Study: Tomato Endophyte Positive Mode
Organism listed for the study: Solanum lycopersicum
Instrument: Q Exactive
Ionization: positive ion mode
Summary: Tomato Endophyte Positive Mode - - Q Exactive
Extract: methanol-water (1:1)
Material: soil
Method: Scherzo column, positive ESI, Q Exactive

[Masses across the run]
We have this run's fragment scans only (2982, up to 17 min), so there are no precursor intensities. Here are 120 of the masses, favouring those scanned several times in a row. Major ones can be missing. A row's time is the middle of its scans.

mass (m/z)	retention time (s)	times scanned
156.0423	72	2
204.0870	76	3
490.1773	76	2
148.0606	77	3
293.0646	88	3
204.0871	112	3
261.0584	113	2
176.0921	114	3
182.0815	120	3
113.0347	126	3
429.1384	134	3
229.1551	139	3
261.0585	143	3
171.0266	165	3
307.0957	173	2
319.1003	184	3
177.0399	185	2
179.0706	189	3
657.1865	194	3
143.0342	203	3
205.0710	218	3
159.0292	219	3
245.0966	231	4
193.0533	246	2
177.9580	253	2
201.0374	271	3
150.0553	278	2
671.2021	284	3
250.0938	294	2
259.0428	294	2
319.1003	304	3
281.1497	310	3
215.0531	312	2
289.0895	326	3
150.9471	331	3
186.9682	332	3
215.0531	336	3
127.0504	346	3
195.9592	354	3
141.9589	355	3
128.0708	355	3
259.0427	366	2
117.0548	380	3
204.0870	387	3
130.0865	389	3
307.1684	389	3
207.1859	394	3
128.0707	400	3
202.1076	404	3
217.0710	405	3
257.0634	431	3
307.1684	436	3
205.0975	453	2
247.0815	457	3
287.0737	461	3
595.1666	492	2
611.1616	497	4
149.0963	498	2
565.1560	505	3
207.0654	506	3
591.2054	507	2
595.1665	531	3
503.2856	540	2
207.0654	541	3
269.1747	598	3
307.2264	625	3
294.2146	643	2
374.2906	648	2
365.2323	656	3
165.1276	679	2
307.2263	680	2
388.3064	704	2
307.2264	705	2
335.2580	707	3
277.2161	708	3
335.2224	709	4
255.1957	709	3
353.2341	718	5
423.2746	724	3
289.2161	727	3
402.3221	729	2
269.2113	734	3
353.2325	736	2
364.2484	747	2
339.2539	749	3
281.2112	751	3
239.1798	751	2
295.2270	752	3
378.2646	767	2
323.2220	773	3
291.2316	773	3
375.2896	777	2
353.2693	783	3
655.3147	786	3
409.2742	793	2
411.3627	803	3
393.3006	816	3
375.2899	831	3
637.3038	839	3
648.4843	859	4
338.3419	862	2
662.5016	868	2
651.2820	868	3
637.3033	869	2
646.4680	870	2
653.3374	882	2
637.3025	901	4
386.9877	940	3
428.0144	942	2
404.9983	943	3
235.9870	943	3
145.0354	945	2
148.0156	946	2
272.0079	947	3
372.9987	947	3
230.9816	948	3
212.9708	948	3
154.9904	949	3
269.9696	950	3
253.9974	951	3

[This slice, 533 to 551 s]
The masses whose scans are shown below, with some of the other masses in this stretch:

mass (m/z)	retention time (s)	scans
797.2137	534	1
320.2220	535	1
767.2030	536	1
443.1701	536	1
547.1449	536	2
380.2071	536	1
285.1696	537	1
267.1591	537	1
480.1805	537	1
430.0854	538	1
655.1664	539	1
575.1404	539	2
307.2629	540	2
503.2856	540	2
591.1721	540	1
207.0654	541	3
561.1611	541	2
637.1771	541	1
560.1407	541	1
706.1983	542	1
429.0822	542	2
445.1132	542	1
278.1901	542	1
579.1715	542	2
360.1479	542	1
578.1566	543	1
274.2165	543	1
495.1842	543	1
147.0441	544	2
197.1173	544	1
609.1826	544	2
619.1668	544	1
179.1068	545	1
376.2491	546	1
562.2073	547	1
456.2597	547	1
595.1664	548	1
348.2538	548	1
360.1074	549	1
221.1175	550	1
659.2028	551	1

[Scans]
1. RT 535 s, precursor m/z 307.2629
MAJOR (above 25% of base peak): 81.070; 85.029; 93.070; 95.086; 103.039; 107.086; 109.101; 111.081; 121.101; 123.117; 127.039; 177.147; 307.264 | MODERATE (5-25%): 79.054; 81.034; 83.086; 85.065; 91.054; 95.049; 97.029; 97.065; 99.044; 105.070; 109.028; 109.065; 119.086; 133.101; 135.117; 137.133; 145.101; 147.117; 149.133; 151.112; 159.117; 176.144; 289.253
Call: Ion C20H35O2+, likely [M+H]+ of C20H34O2; structure open. (p = 0.72).
Chance of each structure for C20H34O2 [M+H]+: 9-hydroxy-2,6,11,15-tetramethylhexadeca-2,6,14-trien-8-one, CC(C)=CCCC(C)=CC(=O)C(O)CC(C)CCC=C(C)C, p=0.04; C=CC(C)(CCC=C(C)C)OC(O)C=C(C)CCC=C(C)C, p=0.03; Plaunotol, CC(C)=CCCC(C)=CCCC(=CCCC(C)=CCO)CO, p=0.03; other, p=0.90
Peaks: 79.054 C6H7+; 81.034 C5H5O+; 81.070 C6H9+; 83.086 C6H11+; 85.029 C4H5O2+; 85.065 C5H9O+; 91.054 C7H7+; 93.070 C7H9+; 95.049 C6H7O+; 95.086 C7H11+; 97.029 C5H5O2+; 97.065 C6H9O+; 99.044 C5H7O2+; 105.070 C8H9+; 107.086 C8H11+; 109.028 C6H5O2+ loss of C14H30; 109.065 C7H9O+ loss of C13H26O; 109.101 C8H13+ loss of C12H22O2; 111.081 C7H11O+ loss of C13H24O; 119.086 C9H11+ loss of C11H24O2; 121.101 C9H13+ loss of C11H22O2; 123.117 C9H15+ loss of C11H20O2; 133.101 C10H13+ loss of C10H22O2; 135.117 C10H15+ loss of C10H20O2; 137.133 C10H17+ loss of C10H18O2; 145.101 C11H13+; 147.117 C11H15+ loss of C9H20O2; 149.133 C11H17+ loss of C9H18O2; 151.112 C10H15O+ loss of C10H20O; 159.117 C12H15+; 289.253 C20H33O+ loss of H2O; 307.264 C20H35O2+ (precursor)

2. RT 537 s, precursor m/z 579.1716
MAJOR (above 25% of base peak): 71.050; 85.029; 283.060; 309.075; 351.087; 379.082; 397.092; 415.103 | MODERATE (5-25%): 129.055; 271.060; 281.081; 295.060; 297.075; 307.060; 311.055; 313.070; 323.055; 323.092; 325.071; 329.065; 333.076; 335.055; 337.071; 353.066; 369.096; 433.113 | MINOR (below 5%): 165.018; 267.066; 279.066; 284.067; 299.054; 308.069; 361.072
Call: [M+H]+ of C27H30O14; a weak lead is isovitexin 2''-O-rhamnoside, CC1OC(OC2C(c3c(O)cc4oc(-c5ccc(O)cc5)cc(=O)c4c3O)OC(CO)C(O)C2O)C(O)C(O)C1O or something close to it. (p = 0.69).
Peaks: 71.050 C4H7O+; 85.029 C4H5O2+; 129.055 C6H9O3+; 271.060 C15H11O5+; 281.081 C17H13O4+; 283.060 C16H11O5+; 295.060 C17H11O5+; 297.075 C17H13O5+; 299.054 C16H11O6+; 307.060 C18H11O5+; 309.075 C18H13O5+; 311.055 C17H11O6+; 313.070 C17H13O6+; 323.055 C18H11O6+; 323.092 C19H15O5+; 325.071 C18H13O6+; 329.065 C17H13O7+; 337.071 C19H13O6+; 351.087 C20H15O6+; 353.066 C19H13O7+; 369.096 C20H17O7+; 397.092 C21H17O8+ loss of C6H14O6; 415.103 C21H19O9+ loss of C6H12O5; 433.113 C21H21O10+ loss of C6H10O4

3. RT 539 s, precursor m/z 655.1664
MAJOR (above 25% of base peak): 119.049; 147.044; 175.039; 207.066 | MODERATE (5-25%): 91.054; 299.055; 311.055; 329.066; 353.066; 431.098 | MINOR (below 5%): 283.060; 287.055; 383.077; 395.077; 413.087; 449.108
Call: Ion C32H31O15+, likely [M+H]+ of C32H30O15; structure open. (p = 0.97). Likely class: Flavonoids.
Chance of each structure for C32H30O15 [M+H]+: COc1cc(C=CC(=O)OC2C(c3c(O)cc4oc(-c5ccc(O)c(O)c5)cc(=O)c4c3O)OC(CO)C(O)C2O)cc(OC)c1O (in silico), p=0.16; COc1cc(C=CC(=O)Oc2cc3oc(-c4ccc(O)c(O)c4)cc(=O)c3c(O)c2C2OC(CO)C(O)C(O)C2O)cc(OC)c1O (in silico), p=0.05; other, p=0.79
Peaks: 91.054 C7H7+; 119.049 C8H7O+; 147.044 C9H7O2+; 175.039 C10H7O3+; 207.066 C11H11O4+; 287.055 C15H11O6+; 299.055 C16H11O6+; 311.055 C17H11O6+; 329.066 C17H13O7+; 353.066 C19H13O7+; 395.077 C21H15O8+; 431.098 C21H19O10+; 449.108 C21H21O11+

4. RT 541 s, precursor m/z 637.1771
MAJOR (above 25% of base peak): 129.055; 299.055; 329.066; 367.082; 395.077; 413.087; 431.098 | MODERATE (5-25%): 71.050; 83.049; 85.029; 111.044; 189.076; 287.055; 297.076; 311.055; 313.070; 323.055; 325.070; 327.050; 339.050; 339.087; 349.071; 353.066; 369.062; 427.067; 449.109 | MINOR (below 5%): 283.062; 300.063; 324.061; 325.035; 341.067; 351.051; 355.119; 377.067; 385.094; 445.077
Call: Ion C29H33O16+, likely [M+H]+ of C29H32O16; structure open. (p = 0.98).
Peaks: 71.050 C4H7O+; 83.049 C5H7O+; 85.029 C4H5O2+; 111.044 C6H7O2+; 129.055 C6H9O3+; 189.076 C8H13O5+; 287.055 C15H11O6+; 297.076 C17H13O5+; 299.055 C16H11O6+; 311.055 C17H11O6+; 313.070 C17H13O6+; 323.055 C18H11O6+; 325.070 C18H13O6+; 327.050 C17H11O7+; 329.066 C17H13O7+; 339.050 C18H11O7+; 339.087 C19H15O6+; 341.067 C18H13O7+; 349.071 C20H13O6+; 353.066 C19H13O7+; 367.082 C20H15O7+; 369.062 C19H13O8+; 395.077 C21H15O8+; 413.087 C21H17O9+; 427.067 C21H15O10+; 431.098 C21H19O10+; 449.109 C21H21O11+ loss of C8H12O5

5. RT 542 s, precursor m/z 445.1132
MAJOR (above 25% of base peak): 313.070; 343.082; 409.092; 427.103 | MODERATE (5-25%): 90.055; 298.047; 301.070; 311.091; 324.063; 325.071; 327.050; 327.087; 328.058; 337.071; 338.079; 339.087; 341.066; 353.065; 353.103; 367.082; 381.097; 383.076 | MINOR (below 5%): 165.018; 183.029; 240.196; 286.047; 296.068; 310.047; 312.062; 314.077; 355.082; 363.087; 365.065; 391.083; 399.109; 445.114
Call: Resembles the [M+H]+ spectrum of Isoscoparin (COc1cc(-c2cc(=O)c3c(O)c(C4OC(CO)C(O)C(O)C4O)c(O)cc3o2)ccc1O, m/z 463.1235); the precursor differs by -H2O. Ion formula C22H21O10+. Treat the relationship as a lead only.
Peaks: 165.018 C8H5O4+; 183.029 C8H7O5+; 298.047 C16H10O6+•; 301.070 C16H13O6+ loss of C6H8O4; 311.091 C18H15O5+ loss of C4H6O5; 313.070 C17H13O6+ loss of C5H8O4; 325.071 C18H13O6+ loss of C4H8O4; 327.087 C18H15O6+ loss of C4H6O4; 337.071 C19H13O6+ loss of C3H8O4; 339.087 C19H15O6+ loss of C3H6O4; 343.082 C18H15O7+ loss of C4H6O3; 353.103 C20H17O6+ loss of C2H4O4; 363.087 C21H15O6+; 367.082 C20H15O7+ loss of C2H6O3; 381.097 C21H17O7+ loss of CH2O2 + H2O; 391.083 C22H15O7+ loss of 3 H2O; 409.092 C22H17O8+ loss of 2 H2O; 427.103 C22H19O9+ loss of H2O; 445.114 C22H21O10+ (precursor)

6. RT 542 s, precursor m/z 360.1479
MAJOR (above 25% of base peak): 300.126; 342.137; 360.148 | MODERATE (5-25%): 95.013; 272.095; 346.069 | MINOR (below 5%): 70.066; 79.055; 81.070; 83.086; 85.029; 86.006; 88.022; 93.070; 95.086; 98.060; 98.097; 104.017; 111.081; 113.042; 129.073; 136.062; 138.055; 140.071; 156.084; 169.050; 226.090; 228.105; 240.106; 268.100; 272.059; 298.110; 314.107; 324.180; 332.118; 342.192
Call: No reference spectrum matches. Formula candidates: C16H26NO6S+ 0.87. The first would be C16H25NO6S as [M+H]+. Under C16H26NO6S+: fragments: 342.137 C16H24NO5S+, 314.107 C14H20NO5S+, 300.126 C14H22NO4S+, 272.095 C12H18NO4S+, 268.100 C13H18NO3S+, 226.090 C11H16NO2S+, 169.050 C8H9O4+, 156.084 C8H14NS+, 138.055 C7H8NO2+, 113.042 C6H9S+, 111.081 C7H11O+, 104.017 C3H6NOS+, 98.097 C6H12N+, 98.060 C5H8NO+, 95.013 C5H3O2+, 93.070 C7H9+, 86.006 C3H4NS+, 85.029 C4H5O2+, 83.086 C6H11+, 81.070 C6H9+, 79.055 C6H7+, 70.066 C4H8N+. Losses from the precursor: H2O to 342.137, C2H4O2 to 300.126.

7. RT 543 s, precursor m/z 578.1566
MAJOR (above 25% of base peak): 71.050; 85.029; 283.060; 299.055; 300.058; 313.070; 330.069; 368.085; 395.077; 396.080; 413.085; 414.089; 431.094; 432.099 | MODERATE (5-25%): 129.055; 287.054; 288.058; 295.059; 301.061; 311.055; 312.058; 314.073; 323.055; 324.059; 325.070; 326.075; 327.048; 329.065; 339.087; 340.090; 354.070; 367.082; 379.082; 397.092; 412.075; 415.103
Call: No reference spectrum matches. Formula: undetermined. Losses from the precursor: C6H10O4 to 432.099. Low-mass fragments fit 85.029 C4H5O2+, 71.050 C4H7O+.

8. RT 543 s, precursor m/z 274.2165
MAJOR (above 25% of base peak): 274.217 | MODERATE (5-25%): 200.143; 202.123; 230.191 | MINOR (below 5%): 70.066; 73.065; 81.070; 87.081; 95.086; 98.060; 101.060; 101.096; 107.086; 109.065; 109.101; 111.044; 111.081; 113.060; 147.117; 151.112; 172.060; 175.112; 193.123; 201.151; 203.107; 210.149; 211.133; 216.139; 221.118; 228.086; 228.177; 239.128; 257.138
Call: Ion formula C18H28NO+; adduct and structure open. (p = 0.95).
Peaks: 70.066 C4H8N+; 73.065 C4H9O+; 81.070 C6H9+ loss of C12H19NO; 87.081 C5H11O+ loss of C13H17N; 95.086 C7H11+ loss of C11H17NO; 98.060 C5H8NO+ loss of C13H20; 101.096 C6H13O+ loss of C12H15N; 107.086 C8H11+ loss of C10H17NO; 109.065 C7H9O+ loss of C11H19N; 109.101 C8H13+ loss of C10H15NO; 111.081 C7H11O+ loss of C11H17N; 147.117 C11H15+ loss of C7H13NO; 151.112 C10H15O+ loss of C8H13N; 175.112 C12H15O+ loss of C6H13N; 200.143 C14H18N+ loss of C4H10O; 202.123 C13H16NO+ loss of C5H12; 230.191 C16H24N+ loss of C2H4O; 274.217 C18H28NO+ (precursor)

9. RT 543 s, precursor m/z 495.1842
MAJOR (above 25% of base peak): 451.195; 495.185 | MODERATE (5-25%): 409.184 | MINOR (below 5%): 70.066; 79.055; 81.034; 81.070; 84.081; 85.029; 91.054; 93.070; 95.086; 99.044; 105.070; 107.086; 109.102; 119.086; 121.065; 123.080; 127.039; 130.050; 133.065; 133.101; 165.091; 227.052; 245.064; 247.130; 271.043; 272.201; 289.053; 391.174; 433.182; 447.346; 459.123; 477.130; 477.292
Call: Ion C22H32NaO11+, likely [M+Na]+ of C22H32O11; structure open. (p = 0.80).
Peaks: 81.034 C5H5O+; 81.070 C6H9+; 85.029 C4H5O2+; 91.054 C7H7+; 93.070 C7H9+; 95.086 C7H11+; 105.070 C8H9+; 107.086 C8H11+; 109.102 C8H13+; 121.065 C8H9O+; 127.039 C6H7O3+; 133.101 C10H13+; 165.091 C10H13O2+; 245.064 C8H14NaO7+; 247.130 C13H20NaO3+; 271.043 C9H12NaO8+; 289.053 C9H14NaO9+; 409.184 C19H30NaO8+ loss of C3H2O3; 433.182 C21H30NaO8+ loss of CH2O3; 451.195 C21H32NaO9+ loss of CO2; 495.185 C22H32NaO11+ (precursor)

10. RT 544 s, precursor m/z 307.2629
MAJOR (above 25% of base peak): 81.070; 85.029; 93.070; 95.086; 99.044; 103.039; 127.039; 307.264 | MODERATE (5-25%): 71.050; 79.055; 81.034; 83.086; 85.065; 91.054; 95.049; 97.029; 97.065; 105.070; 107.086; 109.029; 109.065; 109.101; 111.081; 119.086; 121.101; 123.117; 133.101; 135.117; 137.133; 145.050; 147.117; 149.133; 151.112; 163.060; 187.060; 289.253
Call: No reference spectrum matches. Formula: undetermined. Low-mass fragments fit 151.112 C10H15O+, 149.133 C11H17+, 147.117 C11H15+, 137.133 C10H17+, 135.117 C10H15+, 133.101 C10H13+, 123.117 C9H15+, 121.101 C9H13+, 119.086 C9H11+, 111.081 C7H11O+, 109.101 C8H13+, 109.065 C7H9O+, 109.029 C6H5O2+, 107.086 C8H11+, 105.070 C8H9+, 103.039 C4H7O3+, 99.044 C5H7O2+, 97.065 C6H9O+, 97.029 C5H5O2+, 95.086 C7H11+, 95.049 C6H7O+, 93.070 C7H9+, 91.054 C7H7+, 85.065 C5H9O+, 85.029 C4H5O2+, 83.086 C6H11+, 81.070 C6H9+, 81.034 C5H5O+, 79.055 C6H7+, 71.050 C4H7O+.

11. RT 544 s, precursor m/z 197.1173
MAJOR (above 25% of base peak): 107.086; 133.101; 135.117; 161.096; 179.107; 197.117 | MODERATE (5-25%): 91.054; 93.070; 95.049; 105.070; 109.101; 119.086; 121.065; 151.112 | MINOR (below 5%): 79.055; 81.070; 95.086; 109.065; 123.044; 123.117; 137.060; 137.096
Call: [M+H]+, C11H16O3, C1C(O)CC2(C)OC(=O)C=C2C1(C)C, Loliolide [level 2].
Peaks: 79.055 C6H7+ loss of C5H10O3; 81.070 C6H9+ loss of C5H8O3; 91.054 C7H7+ loss of C4H10O3; 93.070 C7H9+ loss of C4H8O3; 95.049 C6H7O+ loss of C5H10O2; 95.086 C7H11+ loss of C4H6O3; 105.070 C8H9+ loss of C3H8O3; 107.086 C8H11+ loss of C3H6O3; 109.065 C7H9O+ loss of C4H8O2; 109.101 C8H13+ loss of C3H4O3; 119.086 C9H11+ loss of C2H6O3; 121.065 C8H9O+ loss of C3H8O2; 123.044 C7H7O2+ loss of C4H10O; 123.117 C9H15+ loss of C2H2O3; 133.101 C10H13+ loss of CH2O2 + H2O; 135.117 C10H15+ loss of CH2O3; 137.060 C8H9O2+ loss of C3H8O; 137.096 C9H13O+ loss of C2H4O2; 151.112 C10H15O+ loss of CH2O2; 161.096 C11H13O+ loss of 2 H2O; 179.107 C11H15O2+ loss of H2O; 197.117 C11H17O3+ (precursor)

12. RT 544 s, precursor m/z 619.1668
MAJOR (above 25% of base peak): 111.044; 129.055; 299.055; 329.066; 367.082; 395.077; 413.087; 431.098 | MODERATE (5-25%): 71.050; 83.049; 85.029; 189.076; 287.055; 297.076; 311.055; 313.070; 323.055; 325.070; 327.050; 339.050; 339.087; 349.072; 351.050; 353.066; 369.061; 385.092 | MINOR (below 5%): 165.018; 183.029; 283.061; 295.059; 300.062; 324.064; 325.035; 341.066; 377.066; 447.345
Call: Appears at about the same time as scan 4, and together they fit one molecule, C29H32O16, as [M+H]+ there and [M+H-H2O]+ here. That would make the ion C29H31O15+.
Chance of each structure for C29H30O15 [M+H]+: CC(=O)OC1C(O)C(C)OC(OC2C(=O)C(O)C(C)OC2c2c(O)cc3oc(-c4ccc(O)c(O)c4)cc(=O)c3c2O)C1O (in silico), p=0.12; CC(=O)OC1C(C)OC(OC2C(=O)C(O)C(C)OC2c2c(O)cc3oc(-c4ccc(O)c(O)c4)cc(=O)c3c2O)C(O)C1O (in silico), p=0.03; other, p=0.85
Peaks: 71.050 C4H7O+; 83.049 C5H7O+; 85.029 C4H5O2+; 111.044 C6H7O2+; 129.055 C6H9O3+; 189.076 C8H13O5+; 287.055 C15H11O6+; 297.076 C17H13O5+; 299.055 C16H11O6+; 311.055 C17H11O6+; 313.070 C17H13O6+; 323.055 C18H11O6+; 325.070 C18H13O6+; 327.050 C17H11O7+; 329.066 C17H13O7+; 339.050 C18H11O7+; 339.087 C19H15O6+; 341.066 C18H13O7+; 349.072 C20H13O6+; 351.050 C19H11O7+; 353.066 C19H13O7+; 367.082 C20H15O7+; 369.061 C19H13O8+; 385.092 C20H17O8+; 395.077 C21H15O8+; 413.087 C21H17O9+; 431.098 C21H19O10+ loss of C8H12O5

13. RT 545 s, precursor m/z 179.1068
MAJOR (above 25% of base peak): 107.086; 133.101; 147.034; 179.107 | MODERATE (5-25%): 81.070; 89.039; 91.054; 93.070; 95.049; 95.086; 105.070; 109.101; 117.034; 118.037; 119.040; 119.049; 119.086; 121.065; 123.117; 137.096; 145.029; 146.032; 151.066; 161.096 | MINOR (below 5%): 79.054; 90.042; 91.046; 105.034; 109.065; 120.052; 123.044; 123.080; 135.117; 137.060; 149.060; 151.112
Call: Elutes with scan 11, and together they fit one molecule, C11H16O3, as [M+H]+ there and [M+H-H2O]+ here. That would make the ion C11H15O2+.
Peaks: 79.054 C6H7+ loss of C5H8O2; 81.070 C6H9+ loss of C5H6O2; 89.039 C7H5+ loss of C4H10O2; 91.054 C7H7+ loss of C4H8O2; 93.070 C7H9+ loss of C4H6O2; 95.049 C6H7O+ loss of C5H8O; 95.086 C7H11+ loss of C4H4O2; 105.070 C8H9+ loss of C3H6O2; 107.086 C8H11+ loss of C3H4O2; 109.065 C7H9O+ loss of C4H6O; 109.101 C8H13+ loss of C3H2O2; 117.034 C8H5O+; 119.049 C8H7O+ loss of C3H8O; 119.086 C9H11+ loss of C2H4O2; 121.065 C8H9O+ loss of C3H6O; 123.044 C7H7O2+ loss of C4H8; 123.117 C9H15+ loss of C2O2; 133.101 C10H13+ loss of CH2O2; 135.117 C10H15+ loss of CO2; 137.060 C8H9O2+ loss of C3H6; 137.096 C9H13O+ loss of C2H2O; 149.060 C9H9O2+ loss of C2H6; 151.112 C10H15O+ loss of CO; 161.096 C11H13O+ loss of H2O; 179.107 C11H15O2+ (precursor)

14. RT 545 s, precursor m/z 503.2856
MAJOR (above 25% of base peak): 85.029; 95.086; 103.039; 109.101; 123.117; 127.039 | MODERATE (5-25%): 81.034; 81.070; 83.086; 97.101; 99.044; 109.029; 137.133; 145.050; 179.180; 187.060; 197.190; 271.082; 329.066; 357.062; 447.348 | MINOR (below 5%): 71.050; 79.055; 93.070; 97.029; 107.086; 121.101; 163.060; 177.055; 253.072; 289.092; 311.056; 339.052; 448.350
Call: Ion formula C25H43O10+; adduct and structure open. (p = 0.97). Likely class: Saccharolipids.
Peaks: 71.050 C4H7O+; 81.034 C5H5O+; 81.070 C6H9+; 83.086 C6H11+; 85.029 C4H5O2+; 95.086 C7H11+; 97.101 C7H13+; 99.044 C5H7O2+; 103.039 C4H7O3+; 109.029 C6H5O2+; 109.101 C8H13+; 123.117 C9H15+; 127.039 C6H7O3+; 137.133 C10H17+; 145.050 C6H9O4+; 179.180 C13H23+; 187.060 C8H11O5+; 197.190 C13H25O+; 253.072 C12H13O6+; 271.082 C12H15O7+

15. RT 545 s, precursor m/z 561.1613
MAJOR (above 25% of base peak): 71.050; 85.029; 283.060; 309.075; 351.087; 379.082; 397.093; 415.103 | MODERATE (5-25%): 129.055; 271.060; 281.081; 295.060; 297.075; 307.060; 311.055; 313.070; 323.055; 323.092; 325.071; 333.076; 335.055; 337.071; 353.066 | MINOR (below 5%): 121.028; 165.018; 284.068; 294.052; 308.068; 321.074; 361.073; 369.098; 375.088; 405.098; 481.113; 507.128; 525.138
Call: Appears at about the same time as scan 2, and together they fit one molecule, C27H30O14, as [M+H]+ there and [M+H-H2O]+ here. Going by this scan only: [M+H]+ of C27H28O13; probably cassiaoccidentalin A, CC1OC(c2c(O)cc3oc(-c4ccc(O)cc4)cc(=O)c3c2O)C(OC2OC(C)C(O)C(O)C2O)C(=O)C1O or a near isomer. (p = 0.89). Likely class: Flavonoids.
Chance of each structure for C27H28O13 [M+H]+: cassiaoccidentalin A, CC1OC(c2c(O)cc3oc(-c4ccc(O)cc4)cc(=O)c3c2O)C(OC2OC(C)C(O)C(O)C2O)C(=O)C1O, p=0.16; CC1OC(c2c(O)cc(O)c3c(=O)cc(-c4ccc(O)cc4)oc23)C(OC2OC(C)C(O)C(O)C2O)C(=O)C1O, p=0.04; other, p=0.80
Peaks: 71.050 C4H7O+; 85.029 C4H5O2+; 129.055 C6H9O3+; 271.060 C15H11O5+; 281.081 C17H13O4+; 283.060 C16H11O5+; 295.060 C17H11O5+; 297.075 C17H13O5+; 307.060 C18H11O5+; 309.075 C18H13O5+; 311.055 C17H11O6+; 313.070 C17H13O6+; 323.055 C18H11O6+; 323.092 C19H15O5+; 325.071 C18H13O6+; 333.076 C20H13O5+; 335.055 C19H11O6+; 337.071 C19H13O6+; 351.087 C20H15O6+; 353.066 C19H13O7+; 369.098 C20H17O7+ loss of C7H12O6; 379.082 C21H15O7+ loss of C6H14O6; 397.093 C21H17O8+ loss of C6H12O5; 415.103 C21H19O9+ loss of C6H10O4; 507.128 C27H23O10+ loss of 3 H2O; 525.138 C27H25O11+ loss of 2 H2O

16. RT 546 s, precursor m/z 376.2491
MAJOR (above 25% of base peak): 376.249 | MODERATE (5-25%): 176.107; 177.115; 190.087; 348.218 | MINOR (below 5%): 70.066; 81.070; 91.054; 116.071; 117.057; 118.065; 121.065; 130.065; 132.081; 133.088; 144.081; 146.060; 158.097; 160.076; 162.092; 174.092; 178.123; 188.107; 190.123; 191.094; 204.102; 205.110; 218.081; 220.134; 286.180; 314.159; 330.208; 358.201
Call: Ion C22H34NO4+, likely [M+H]+ of C22H33NO4; structure open. A better scan would help confirm this. (p = 0.74).
Peaks: 70.066 C4H8N+; 81.070 C6H9+; 91.054 C7H7+; 116.071 C5H10NO2+; 118.065 C8H8N+; 121.065 C8H9O+; 132.081 C9H10N+; 144.081 C10H10N+; 146.060 C9H8NO+; 158.097 C11H12N+; 160.076 C10H10NO+; 162.092 C10H12NO+; 174.092 C11H12NO+; 176.107 C11H14NO+; 188.107 C12H14NO+ loss of C10H20O3; 190.087 C11H12NO2+ loss of C11H22O2; 204.102 C12H14NO2+ loss of C10H20O2; 218.081 C12H12NO3+ loss of C10H22O; 220.134 C13H18NO2+ loss of C9H16O2; 286.180 C18H24NO2+ loss of C4H10O2; 330.208 C20H28NO3+ loss of C2H6O; 348.218 C20H30NO4+ loss of C2H4; 376.249 C22H34NO4+ (precursor)

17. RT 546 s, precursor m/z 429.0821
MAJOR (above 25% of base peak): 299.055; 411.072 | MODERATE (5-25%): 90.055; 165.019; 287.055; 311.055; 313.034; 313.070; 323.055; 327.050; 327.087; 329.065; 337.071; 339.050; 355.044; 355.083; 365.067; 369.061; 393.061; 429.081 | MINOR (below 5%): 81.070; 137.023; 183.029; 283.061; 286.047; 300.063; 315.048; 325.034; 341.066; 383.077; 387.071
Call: Ion formula C21H17O10+; adduct and structure open. (p = 1.00). Likely class: Flavonoids.
Peaks: 165.019 C8H5O4+; 183.029 C8H7O5+; 287.055 C15H11O6+ loss of C6H6O4; 299.055 C16H11O6+ loss of C5H6O4; 311.055 C17H11O6+ loss of C4H6O4; 313.034 C16H9O7+ loss of C5H8O3; 313.070 C17H13O6+ loss of C4H4O4; 323.055 C18H11O6+ loss of C3H6O4; 325.034 C17H9O7+ loss of C4H8O3; 327.050 C17H11O7+ loss of C4H6O3; 327.087 C18H15O6+ loss of C3H2O4; 329.065 C17H13O7+ loss of C4H4O3; 337.071 C19H13O6+ loss of C2H4O4; 339.050 C18H11O7+ loss of C3H6O3; 355.044 C18H11O8+ loss of C3H6O2; 355.083 C19H15O7+ loss of C2H2O3; 365.067 C20H13O7+ loss of CH2O2 + H2O; 369.061 C19H13O8+ loss of C2H4O2; 393.061 C21H13O8+ loss of 2 H2O; 411.072 C21H15O9+ loss of H2O; 429.081 C21H17O10+ (precursor)

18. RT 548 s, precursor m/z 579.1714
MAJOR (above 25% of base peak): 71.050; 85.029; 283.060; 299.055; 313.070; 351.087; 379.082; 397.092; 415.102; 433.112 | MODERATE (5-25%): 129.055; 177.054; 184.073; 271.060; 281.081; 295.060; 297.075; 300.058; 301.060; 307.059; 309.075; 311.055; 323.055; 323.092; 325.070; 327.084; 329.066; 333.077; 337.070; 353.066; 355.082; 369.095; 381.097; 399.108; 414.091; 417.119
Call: [M+H]+ of C27H30O14; a weak lead is isovitexin 2''-O-rhamnoside, CC1OC(OC2C(c3c(O)cc4oc(-c5ccc(O)cc5)cc(=O)c4c3O)OC(CO)C(O)C2O)C(O)C(O)C1O or something close to it. (p = 0.68).
Peaks: 71.050 C4H7O+; 85.029 C4H5O2+; 129.055 C6H9O3+; 177.054 C10H9O3+; 271.060 C15H11O5+; 281.081 C17H13O4+; 283.060 C16H11O5+; 295.060 C17H11O5+; 297.075 C17H13O5+; 299.055 C16H11O6+; 307.059 C18H11O5+; 309.075 C18H13O5+; 311.055 C17H11O6+; 313.070 C17H13O6+; 323.055 C18H11O6+; 323.092 C19H15O5+; 325.070 C18H13O6+; 329.066 C17H13O7+; 337.070 C19H13O6+; 351.087 C20H15O6+; 353.066 C19H13O7+; 355.082 C19H15O7+; 381.097 C21H17O7+ loss of C6H14O7; 397.092 C21H17O8+ loss of C6H14O6; 399.108 C21H19O8+ loss of C6H12O6; 415.102 C21H19O9+ loss of C6H12O5; 417.119 C21H21O9+ loss of C6H10O5; 433.112 C21H21O10+ loss of C6H10O4

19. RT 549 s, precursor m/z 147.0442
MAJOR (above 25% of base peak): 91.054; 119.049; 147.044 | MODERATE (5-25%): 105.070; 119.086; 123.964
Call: Ion formula C9H7O2+; adduct and structure open. Possibly formed in the source. (p = 1.00).
Peaks: 91.054 C7H7+ loss of C2O2; 119.049 C8H7O+ loss of CO; 147.044 C9H7O2+ (precursor)

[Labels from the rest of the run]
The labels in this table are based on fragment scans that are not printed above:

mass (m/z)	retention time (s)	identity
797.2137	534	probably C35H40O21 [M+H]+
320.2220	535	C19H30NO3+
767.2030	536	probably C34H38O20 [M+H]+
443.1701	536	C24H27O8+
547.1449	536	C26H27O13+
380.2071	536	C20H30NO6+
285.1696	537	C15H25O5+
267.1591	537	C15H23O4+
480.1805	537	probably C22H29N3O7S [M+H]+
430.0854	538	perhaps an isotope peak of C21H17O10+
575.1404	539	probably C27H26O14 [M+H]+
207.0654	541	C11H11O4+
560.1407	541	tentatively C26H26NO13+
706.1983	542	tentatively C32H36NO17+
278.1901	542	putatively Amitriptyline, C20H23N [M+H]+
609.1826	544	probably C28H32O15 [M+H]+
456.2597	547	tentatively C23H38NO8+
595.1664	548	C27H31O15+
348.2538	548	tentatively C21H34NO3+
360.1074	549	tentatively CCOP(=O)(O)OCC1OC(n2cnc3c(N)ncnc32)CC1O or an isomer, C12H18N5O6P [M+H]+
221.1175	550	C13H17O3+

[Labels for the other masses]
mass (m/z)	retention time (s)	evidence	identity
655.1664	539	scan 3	probably C32H30O15 [M+H]+
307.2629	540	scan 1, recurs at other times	probably C20H34O2 [M+H]+ (perhaps background, or a peak's tail)
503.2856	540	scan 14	C25H43O10+
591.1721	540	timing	probably [M+H-H2O]+ of the molecule that gives 609.1826 (C28H32O15)
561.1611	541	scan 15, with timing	likely cassiaoccidentalin A or an isomer, C27H28O13 [M+H]+, though it may just be [M+H-H2O]+ of the molecule that gives 579.1715 (tentatively isovitexin 2''-O-rhamnoside or an isomer)
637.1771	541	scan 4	probably C29H32O16 [M+H]+
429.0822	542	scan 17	C21H17O10+
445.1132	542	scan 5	C22H21O10+
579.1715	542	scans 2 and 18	tentatively isovitexin 2''-O-rhamnoside or an isomer, C27H30O14 [M+H]+
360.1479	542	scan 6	unassigned
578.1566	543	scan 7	unassigned
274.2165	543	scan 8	C18H28NO+
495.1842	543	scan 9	probably C22H32O11 [M+Na]+
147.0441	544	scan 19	C9H7O2+
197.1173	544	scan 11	putatively Loliolide, C11H16O3 [M+H]+
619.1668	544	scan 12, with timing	probably [M+H-H2O]+ of the molecule that gives 637.1771 (C29H32O16)
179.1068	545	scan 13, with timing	probably [M+H-H2O]+ of the molecule that gives 197.1173 (putatively Loliolide)
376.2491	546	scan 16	probably C22H33NO4 [M+H]+
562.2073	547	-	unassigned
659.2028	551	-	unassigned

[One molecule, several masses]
- At 541 s, 2 masses probably come from one molecule, C29H32O16: 637.1771 [M+H]+ and 619.1668 [M+H-H2O]+.
- At 544 s, 2 masses probably come from one molecule, putatively Loliolide (C11H16O3): 197.1173 [M+H]+ and 179.1068 [M+H-H2O]+.
- At 544 s, 2 masses probably come from one molecule, C28H32O15: 609.1826 [M+H]+ and 591.1721 [M+H-H2O]+.